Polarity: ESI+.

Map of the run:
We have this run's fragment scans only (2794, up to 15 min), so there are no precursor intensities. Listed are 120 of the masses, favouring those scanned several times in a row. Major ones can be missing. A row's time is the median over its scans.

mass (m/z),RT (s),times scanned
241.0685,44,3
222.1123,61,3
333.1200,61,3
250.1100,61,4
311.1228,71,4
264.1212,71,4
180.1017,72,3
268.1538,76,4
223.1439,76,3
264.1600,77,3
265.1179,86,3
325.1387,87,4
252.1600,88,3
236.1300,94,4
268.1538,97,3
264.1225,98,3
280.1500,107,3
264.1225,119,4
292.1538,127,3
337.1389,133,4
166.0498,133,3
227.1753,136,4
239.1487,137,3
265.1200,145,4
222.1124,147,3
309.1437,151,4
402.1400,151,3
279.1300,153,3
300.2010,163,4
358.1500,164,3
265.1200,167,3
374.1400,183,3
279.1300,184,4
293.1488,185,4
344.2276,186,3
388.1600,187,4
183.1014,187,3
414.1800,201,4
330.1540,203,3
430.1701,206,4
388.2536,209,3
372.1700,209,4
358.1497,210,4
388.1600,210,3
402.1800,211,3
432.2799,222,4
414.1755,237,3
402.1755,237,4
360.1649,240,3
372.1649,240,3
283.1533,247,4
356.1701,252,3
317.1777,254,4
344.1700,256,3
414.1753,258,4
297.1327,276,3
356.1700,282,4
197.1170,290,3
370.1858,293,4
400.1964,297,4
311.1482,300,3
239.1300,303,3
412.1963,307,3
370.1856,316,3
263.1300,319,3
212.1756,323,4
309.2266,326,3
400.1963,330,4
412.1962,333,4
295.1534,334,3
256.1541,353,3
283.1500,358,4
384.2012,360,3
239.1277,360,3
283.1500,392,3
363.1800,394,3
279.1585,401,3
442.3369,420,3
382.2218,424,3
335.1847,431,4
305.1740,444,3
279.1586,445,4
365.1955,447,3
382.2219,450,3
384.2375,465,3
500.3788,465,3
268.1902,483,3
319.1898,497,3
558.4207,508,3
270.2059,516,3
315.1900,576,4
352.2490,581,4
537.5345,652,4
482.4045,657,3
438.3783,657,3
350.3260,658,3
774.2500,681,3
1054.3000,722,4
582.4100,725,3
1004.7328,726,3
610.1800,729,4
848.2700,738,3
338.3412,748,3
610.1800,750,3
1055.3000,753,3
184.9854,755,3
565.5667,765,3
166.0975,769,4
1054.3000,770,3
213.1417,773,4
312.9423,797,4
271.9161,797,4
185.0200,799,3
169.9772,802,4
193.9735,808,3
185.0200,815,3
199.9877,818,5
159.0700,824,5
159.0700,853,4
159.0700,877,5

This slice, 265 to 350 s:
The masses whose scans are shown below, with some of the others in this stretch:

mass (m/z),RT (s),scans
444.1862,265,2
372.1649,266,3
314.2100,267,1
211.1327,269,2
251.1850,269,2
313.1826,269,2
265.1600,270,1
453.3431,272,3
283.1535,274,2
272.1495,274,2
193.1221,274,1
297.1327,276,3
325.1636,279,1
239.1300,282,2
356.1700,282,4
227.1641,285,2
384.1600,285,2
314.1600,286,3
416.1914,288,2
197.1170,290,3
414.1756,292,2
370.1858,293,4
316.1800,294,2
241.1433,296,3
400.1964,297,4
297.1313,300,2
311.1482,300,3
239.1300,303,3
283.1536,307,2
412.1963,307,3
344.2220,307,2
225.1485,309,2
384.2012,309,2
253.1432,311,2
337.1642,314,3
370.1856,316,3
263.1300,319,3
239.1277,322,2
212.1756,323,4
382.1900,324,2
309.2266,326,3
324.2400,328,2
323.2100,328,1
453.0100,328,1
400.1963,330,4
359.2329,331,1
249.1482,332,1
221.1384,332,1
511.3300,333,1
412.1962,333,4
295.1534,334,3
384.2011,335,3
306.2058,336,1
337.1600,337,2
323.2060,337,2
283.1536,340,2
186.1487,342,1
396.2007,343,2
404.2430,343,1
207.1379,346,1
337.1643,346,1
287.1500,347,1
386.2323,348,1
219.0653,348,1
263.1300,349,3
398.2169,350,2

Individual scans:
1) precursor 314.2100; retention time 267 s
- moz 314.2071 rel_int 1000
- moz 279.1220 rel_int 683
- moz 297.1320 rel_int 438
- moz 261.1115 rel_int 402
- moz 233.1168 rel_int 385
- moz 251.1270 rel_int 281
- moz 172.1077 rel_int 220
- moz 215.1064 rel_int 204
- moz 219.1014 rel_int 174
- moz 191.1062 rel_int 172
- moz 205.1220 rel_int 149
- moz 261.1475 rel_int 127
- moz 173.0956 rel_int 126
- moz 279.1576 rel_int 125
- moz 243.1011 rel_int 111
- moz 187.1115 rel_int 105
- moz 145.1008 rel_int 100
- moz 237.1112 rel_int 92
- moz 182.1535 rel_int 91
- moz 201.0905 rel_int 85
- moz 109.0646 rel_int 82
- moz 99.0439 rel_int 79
By mass alone: 109.0646 C7H9O+, 99.0439 C5H7O2+.

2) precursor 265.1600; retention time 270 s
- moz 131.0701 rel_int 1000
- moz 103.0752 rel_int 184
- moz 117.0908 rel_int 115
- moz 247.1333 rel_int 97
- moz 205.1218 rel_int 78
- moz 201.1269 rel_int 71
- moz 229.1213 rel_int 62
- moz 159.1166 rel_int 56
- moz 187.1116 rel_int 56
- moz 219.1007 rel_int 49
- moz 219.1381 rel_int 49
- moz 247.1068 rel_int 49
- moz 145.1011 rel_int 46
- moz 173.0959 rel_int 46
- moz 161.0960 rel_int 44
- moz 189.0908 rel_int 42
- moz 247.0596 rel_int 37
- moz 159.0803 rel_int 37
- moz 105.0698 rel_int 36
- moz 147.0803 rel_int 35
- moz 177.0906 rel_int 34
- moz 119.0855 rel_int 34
No annotation.

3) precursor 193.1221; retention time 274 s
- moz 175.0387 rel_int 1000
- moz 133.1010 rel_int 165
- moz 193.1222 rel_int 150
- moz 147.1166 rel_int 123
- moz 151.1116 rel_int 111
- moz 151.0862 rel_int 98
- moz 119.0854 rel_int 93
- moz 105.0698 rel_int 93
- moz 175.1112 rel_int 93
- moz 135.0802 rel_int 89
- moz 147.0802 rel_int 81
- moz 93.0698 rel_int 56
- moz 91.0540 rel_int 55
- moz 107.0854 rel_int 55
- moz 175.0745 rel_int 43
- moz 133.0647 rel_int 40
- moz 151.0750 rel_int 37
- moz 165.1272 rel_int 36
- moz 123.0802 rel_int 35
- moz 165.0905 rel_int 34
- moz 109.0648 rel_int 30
Precursor loses C2H2O to 151.1116, CH2O2 to 147.1166. Composition C12H17O2+; not identified further.

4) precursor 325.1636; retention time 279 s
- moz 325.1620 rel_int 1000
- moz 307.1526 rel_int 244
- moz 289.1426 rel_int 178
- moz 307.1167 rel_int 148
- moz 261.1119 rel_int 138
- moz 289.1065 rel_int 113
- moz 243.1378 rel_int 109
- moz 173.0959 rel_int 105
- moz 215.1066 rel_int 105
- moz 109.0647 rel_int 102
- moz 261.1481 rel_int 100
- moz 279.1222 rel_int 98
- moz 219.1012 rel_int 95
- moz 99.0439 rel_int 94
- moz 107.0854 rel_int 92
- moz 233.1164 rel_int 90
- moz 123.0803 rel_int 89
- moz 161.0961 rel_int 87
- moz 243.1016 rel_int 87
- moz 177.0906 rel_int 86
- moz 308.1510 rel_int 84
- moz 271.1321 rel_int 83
Precursor loses H2O to 307.1526, 2 H2O to 289.1426, C2H6O to 279.1222, CH2O2 + H2O to 261.1481. By mass alone: 109.0647 C7H9O+, 107.0854 C8H11+, 99.0439 C5H7O2+.

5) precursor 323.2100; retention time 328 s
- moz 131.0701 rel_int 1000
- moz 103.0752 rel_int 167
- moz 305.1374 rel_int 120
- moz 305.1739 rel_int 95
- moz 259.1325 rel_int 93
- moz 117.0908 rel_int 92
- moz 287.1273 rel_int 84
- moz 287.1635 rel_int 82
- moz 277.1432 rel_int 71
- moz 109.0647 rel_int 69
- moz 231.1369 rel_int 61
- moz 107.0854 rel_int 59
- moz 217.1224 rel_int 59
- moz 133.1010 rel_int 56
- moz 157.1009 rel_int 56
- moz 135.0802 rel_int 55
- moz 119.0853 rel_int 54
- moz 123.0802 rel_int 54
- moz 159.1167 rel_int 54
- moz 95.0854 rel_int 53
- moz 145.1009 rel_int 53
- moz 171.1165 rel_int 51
By mass alone: 131.0701 C6H11O3+, 117.0908 C6H13O2+, 109.0647 C7H9O+, 107.0854 C8H11+, 103.0752 C5H11O2+.

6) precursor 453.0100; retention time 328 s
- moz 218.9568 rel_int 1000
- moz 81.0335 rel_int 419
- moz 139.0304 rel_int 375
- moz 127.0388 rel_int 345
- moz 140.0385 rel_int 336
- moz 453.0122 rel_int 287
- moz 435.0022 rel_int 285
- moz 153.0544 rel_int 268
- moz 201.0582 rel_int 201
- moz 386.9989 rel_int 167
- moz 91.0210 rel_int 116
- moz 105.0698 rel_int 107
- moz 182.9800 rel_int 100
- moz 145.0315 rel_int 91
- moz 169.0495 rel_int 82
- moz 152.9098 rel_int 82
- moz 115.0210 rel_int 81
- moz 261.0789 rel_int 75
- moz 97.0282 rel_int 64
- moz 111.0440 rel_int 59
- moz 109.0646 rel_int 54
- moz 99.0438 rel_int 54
By mass alone: 169.0495 C8H9O4+, 153.0544 C8H9O3+, 127.0388 C6H7O3+, 105.0698 C8H9+, 81.0335 C5H5O+.

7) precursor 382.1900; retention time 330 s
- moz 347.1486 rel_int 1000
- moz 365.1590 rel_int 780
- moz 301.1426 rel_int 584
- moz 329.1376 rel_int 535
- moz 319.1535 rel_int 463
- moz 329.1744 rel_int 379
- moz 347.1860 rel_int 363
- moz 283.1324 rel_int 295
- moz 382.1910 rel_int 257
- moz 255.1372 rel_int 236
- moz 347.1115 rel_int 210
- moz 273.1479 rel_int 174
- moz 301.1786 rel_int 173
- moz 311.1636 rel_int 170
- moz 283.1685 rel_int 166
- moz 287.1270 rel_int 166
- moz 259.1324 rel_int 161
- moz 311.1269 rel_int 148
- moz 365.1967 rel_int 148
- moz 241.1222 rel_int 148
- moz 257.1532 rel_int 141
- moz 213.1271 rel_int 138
Likely metal adduct ion. Estimated probability 0.83.

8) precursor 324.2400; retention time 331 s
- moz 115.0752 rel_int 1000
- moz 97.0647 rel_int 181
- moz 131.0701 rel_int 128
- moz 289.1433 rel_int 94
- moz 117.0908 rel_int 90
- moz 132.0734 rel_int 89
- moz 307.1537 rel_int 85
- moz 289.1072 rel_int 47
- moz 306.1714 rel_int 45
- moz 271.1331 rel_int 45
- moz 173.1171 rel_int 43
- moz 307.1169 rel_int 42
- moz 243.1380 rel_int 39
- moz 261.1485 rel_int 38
By mass alone: 117.0908 C6H13O2+, 115.0752 C6H11O2+, 97.0647 C6H9O+.

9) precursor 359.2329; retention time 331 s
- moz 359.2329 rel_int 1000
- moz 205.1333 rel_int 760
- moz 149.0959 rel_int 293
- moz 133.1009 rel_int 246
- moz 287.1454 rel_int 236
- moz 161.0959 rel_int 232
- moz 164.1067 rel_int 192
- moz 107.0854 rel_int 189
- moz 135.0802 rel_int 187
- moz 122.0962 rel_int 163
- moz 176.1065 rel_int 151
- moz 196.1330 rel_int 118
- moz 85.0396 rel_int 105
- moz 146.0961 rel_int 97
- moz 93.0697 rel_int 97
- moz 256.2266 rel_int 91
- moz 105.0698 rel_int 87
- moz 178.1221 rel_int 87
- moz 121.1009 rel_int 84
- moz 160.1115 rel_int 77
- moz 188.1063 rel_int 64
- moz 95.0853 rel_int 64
C21H31N2O3+; most likely C21H30N2O3 as [M+H]+. No structure assigned. Estimated probability 0.82.

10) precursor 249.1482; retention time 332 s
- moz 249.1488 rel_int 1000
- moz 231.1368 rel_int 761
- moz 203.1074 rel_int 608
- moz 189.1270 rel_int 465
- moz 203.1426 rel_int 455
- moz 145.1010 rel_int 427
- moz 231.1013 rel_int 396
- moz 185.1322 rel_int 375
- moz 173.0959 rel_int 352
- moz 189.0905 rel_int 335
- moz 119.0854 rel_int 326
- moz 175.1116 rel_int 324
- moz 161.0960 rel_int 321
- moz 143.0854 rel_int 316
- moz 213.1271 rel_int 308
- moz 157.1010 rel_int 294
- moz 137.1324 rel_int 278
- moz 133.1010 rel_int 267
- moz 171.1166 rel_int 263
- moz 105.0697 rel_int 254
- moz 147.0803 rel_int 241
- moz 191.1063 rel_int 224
Precursor loses H2O to 231.1368, CH2O2 to 203.1426, C2H6O to 203.1074, C2H4O2 to 189.1270. C15H21O3+; most likely C15H20O3 as [M+H]+. No structure assigned. Estimated probability 0.81.

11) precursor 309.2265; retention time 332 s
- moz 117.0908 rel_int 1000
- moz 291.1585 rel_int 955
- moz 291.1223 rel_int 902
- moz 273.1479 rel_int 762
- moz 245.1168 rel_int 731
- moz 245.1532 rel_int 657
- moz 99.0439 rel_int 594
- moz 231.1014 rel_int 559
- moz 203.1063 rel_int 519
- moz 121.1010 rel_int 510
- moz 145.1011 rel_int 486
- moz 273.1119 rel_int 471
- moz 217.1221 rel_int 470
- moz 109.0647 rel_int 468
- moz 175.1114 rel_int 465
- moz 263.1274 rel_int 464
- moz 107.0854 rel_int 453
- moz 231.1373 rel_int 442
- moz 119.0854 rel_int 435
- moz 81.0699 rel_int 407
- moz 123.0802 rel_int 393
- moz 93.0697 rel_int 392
Composition C15H33O6+; not identified further. A better scan would help confirm this.

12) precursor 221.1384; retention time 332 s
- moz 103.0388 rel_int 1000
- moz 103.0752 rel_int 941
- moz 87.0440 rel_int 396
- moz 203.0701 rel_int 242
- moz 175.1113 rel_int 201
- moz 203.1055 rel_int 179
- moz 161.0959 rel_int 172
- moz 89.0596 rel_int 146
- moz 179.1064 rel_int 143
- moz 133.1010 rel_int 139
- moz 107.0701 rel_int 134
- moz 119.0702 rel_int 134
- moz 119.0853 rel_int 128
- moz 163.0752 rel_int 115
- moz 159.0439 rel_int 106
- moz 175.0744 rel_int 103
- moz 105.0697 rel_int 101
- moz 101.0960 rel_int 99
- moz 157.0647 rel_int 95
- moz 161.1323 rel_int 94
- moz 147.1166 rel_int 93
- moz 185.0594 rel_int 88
C10H21O5+; most likely C10H20O5 as [M+H]+. No structure assigned. Estimated probability 0.78.

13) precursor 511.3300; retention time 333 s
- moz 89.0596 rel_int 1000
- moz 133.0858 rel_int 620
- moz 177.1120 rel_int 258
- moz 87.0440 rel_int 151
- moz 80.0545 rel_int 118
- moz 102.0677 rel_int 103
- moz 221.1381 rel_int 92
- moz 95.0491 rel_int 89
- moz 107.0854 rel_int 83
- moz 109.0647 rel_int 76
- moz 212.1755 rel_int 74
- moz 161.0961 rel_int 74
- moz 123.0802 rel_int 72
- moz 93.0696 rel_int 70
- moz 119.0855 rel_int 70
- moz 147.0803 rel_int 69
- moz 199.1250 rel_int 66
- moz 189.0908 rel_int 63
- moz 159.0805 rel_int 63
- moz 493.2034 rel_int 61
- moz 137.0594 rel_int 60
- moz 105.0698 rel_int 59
By mass alone: 109.0647 C7H9O+, 107.0854 C8H11+, 95.0491 C6H7O+, 89.0596 C4H9O2+, 87.0440 C4H7O2+.

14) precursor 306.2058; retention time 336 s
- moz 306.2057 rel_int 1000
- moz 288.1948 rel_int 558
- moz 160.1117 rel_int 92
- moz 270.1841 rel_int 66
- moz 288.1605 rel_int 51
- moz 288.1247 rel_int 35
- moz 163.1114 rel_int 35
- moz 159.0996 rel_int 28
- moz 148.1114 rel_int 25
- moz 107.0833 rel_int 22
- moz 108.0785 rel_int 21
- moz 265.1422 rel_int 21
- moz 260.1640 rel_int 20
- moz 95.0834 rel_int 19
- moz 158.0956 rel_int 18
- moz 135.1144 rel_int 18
Precursor loses H2O to 288.1948, 2 H2O to 270.1841. C18H28NO3+; most likely C18H27NO3 as [M+H]+. No structure assigned. Estimated probability 0.86.

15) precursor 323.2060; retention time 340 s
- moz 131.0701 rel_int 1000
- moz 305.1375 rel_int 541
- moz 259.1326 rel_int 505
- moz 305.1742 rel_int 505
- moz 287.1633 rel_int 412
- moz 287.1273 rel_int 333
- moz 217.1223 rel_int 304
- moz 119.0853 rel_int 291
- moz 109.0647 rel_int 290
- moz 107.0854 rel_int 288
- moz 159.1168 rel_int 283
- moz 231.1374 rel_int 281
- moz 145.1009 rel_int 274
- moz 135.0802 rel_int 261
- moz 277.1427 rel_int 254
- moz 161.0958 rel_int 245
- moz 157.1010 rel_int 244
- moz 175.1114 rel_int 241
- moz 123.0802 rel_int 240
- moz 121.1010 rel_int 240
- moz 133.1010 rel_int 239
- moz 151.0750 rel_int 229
Ion formula probably C15H31O7+. Estimated probability 0.59.

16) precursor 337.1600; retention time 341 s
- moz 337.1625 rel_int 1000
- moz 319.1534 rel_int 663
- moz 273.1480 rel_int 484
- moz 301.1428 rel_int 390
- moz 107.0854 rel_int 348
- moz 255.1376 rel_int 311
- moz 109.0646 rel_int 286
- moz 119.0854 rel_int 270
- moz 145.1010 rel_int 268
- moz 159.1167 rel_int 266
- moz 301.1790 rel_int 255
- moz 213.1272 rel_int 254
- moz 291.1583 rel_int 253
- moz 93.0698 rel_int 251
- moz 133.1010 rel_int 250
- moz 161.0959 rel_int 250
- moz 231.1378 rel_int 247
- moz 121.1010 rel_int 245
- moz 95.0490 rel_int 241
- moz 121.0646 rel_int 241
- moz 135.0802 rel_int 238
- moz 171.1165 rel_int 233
Probably not a sample metabolite as such: calcium adduct ion, CaC13H31NO4S+. Estimated probability 0.57.

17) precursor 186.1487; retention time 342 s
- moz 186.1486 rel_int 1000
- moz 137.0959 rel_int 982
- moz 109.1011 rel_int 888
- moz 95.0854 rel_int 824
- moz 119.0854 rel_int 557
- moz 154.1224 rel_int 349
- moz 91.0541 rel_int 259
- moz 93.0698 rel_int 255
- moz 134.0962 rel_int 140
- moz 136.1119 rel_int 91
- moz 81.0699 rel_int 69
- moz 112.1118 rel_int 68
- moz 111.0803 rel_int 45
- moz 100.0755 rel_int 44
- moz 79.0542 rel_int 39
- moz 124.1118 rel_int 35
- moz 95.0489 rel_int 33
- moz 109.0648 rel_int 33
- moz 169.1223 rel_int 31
Composition C10H20NO2+; not identified further. Estimated probability 1.00.

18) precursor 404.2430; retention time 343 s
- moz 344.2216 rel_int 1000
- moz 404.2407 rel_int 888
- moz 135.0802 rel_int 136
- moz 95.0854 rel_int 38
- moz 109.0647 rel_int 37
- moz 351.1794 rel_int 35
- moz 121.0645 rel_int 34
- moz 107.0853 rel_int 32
C23H34NO5+; most likely C23H33NO5 as [M+H]+. No structure assigned. Estimated probability 0.90.

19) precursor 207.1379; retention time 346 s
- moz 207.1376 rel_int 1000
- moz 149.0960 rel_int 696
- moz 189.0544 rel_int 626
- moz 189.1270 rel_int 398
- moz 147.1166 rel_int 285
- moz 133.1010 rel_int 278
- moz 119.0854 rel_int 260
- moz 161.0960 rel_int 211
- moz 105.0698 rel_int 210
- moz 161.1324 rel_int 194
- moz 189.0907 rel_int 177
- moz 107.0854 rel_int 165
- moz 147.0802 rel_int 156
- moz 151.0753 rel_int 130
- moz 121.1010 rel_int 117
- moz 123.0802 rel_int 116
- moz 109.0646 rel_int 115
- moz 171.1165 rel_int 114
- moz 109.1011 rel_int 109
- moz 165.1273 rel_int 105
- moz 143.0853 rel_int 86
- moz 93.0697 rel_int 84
Precursor loses H2O to 189.1270, CH2O2 to 161.1324, C2H6O to 161.0960, C2H4O2 to 147.1166. C13H19O2+; most likely C13H18O2 as [M+H]+. No structure assigned. Estimated probability 0.78.
Candidates for C13H18O2 [M+H]+, with the chance of each:
  0.07 4-Oxo-b-ionone, CC(=O)C=CC1=C(C)C(=O)CCC1(C)C
  0.06 CC1=CCC2(O1)C(C)=CC(=O)CC2(C)C
  0.05 3,5,5-trimethyl-4-[(E)-3-oxobut-1-enyl]cyclohex-3-en-1-one, CC(=O)C=CC1=C(C)CC(=O)CC1(C)C
  0.82 other

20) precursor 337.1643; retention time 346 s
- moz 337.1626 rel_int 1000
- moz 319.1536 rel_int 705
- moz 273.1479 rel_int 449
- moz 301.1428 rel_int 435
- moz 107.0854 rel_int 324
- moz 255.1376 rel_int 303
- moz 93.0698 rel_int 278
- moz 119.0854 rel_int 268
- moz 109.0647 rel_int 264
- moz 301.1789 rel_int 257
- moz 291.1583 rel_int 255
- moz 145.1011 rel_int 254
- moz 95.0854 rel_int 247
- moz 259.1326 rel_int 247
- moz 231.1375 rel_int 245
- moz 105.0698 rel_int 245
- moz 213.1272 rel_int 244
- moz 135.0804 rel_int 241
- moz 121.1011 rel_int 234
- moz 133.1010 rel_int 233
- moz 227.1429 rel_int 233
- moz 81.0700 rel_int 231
C18H25O6+; most likely C18H24O6 as [M+H]+. No structure assigned. Estimated probability 0.90.

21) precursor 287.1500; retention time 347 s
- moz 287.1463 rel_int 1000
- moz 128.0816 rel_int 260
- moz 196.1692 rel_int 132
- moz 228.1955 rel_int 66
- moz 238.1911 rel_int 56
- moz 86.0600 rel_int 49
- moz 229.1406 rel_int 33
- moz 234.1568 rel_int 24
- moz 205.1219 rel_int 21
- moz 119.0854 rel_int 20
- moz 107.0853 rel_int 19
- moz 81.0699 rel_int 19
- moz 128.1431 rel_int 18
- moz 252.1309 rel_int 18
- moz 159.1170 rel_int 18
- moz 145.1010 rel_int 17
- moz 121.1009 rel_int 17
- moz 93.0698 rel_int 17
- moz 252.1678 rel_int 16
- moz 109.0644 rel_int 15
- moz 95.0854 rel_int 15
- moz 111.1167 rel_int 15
By mass alone: 128.0816 C5H10N3O+, 119.0854 C9H11+, 107.0853 C8H11+, 86.0600 C4H8NO+, 81.0699 C6H9+.

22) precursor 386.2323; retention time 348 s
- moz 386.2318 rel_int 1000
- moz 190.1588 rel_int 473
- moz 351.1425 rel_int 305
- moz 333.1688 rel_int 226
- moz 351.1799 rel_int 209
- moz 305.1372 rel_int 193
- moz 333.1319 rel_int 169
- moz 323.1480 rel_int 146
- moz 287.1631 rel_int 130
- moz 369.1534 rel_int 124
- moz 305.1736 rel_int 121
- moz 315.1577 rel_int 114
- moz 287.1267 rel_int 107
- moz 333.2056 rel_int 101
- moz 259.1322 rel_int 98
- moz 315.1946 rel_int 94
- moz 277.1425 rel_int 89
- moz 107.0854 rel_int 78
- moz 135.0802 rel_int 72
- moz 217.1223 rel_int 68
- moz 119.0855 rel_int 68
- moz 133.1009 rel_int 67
Ion formula probably C23H32NO4+. This ion alone may not settle the call. Estimated probability 0.73.

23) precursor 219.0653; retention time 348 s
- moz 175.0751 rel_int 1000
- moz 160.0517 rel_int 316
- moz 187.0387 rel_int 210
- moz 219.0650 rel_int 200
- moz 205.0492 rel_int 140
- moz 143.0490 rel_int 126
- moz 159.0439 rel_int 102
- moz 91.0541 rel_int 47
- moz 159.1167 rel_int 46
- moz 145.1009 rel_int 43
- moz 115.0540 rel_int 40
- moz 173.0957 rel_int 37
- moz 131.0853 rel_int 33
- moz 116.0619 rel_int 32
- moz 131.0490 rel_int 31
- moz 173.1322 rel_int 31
Composition C12H11O4+; not identified further. Estimated probability 1.00.

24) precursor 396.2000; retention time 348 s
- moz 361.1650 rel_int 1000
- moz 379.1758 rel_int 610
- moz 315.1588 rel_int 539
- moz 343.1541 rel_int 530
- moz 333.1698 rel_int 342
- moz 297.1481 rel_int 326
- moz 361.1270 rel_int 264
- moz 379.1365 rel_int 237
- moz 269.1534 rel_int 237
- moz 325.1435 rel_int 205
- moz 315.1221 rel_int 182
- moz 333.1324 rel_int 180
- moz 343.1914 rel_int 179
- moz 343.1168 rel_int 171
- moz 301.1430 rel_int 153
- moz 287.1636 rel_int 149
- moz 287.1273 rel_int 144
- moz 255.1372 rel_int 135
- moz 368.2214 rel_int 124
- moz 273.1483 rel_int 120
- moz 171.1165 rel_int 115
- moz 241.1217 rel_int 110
C20H30NO7+; most likely C20H26O7 as [M+NH4]+. No structure assigned. Estimated probability 0.97.

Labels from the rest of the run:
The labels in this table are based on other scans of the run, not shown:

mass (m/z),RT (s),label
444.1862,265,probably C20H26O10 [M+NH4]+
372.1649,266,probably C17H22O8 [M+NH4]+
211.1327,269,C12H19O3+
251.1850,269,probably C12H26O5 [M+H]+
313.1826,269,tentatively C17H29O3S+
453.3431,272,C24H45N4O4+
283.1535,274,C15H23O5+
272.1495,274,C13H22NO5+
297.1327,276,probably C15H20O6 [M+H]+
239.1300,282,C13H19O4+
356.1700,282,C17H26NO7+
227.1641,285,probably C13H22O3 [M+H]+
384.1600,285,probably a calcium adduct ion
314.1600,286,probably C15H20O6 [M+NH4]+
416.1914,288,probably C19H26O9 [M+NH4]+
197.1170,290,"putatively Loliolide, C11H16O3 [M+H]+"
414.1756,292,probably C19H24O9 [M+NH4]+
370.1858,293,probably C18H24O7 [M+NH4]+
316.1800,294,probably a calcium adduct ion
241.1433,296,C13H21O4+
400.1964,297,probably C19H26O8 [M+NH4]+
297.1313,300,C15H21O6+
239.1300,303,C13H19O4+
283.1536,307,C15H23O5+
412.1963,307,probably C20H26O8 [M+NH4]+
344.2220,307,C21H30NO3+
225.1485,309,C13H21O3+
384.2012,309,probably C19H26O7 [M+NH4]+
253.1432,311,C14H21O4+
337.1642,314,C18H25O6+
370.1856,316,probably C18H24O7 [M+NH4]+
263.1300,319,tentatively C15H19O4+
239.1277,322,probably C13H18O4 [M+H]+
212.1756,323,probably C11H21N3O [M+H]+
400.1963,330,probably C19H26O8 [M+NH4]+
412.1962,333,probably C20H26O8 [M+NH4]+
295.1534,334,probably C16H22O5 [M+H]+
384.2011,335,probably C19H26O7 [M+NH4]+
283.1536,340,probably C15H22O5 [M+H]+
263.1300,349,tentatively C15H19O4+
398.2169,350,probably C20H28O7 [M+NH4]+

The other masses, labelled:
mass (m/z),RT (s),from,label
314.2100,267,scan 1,unknown
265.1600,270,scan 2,unknown
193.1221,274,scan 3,probably C12H17O2+
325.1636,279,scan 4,unknown
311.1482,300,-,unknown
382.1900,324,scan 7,probably a metal adduct ion
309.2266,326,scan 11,probably C15H33O6+
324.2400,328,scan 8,unknown
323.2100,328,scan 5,unknown
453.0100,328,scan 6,unknown
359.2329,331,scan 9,probably C21H30N2O3 [M+H]+
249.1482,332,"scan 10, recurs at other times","probably C15H20O3 [M+H]+ (perhaps background, or a peak's tail)"
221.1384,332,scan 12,probably C10H20O5 [M+H]+
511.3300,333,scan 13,unknown
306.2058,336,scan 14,probably C18H27NO3 [M+H]+
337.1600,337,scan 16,probably a calcium adduct ion
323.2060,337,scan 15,tentatively C15H31O7+
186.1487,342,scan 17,C10H20NO2+
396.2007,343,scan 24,probably C20H26O7 [M+NH4]+
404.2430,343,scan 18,probably C23H33NO5 [M+H]+
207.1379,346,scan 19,probably C13H18O2 [M+H]+
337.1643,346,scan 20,probably C18H24O6 [M+H]+
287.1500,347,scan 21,unknown
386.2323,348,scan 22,tentatively C23H32NO4+
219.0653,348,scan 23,C12H11O4+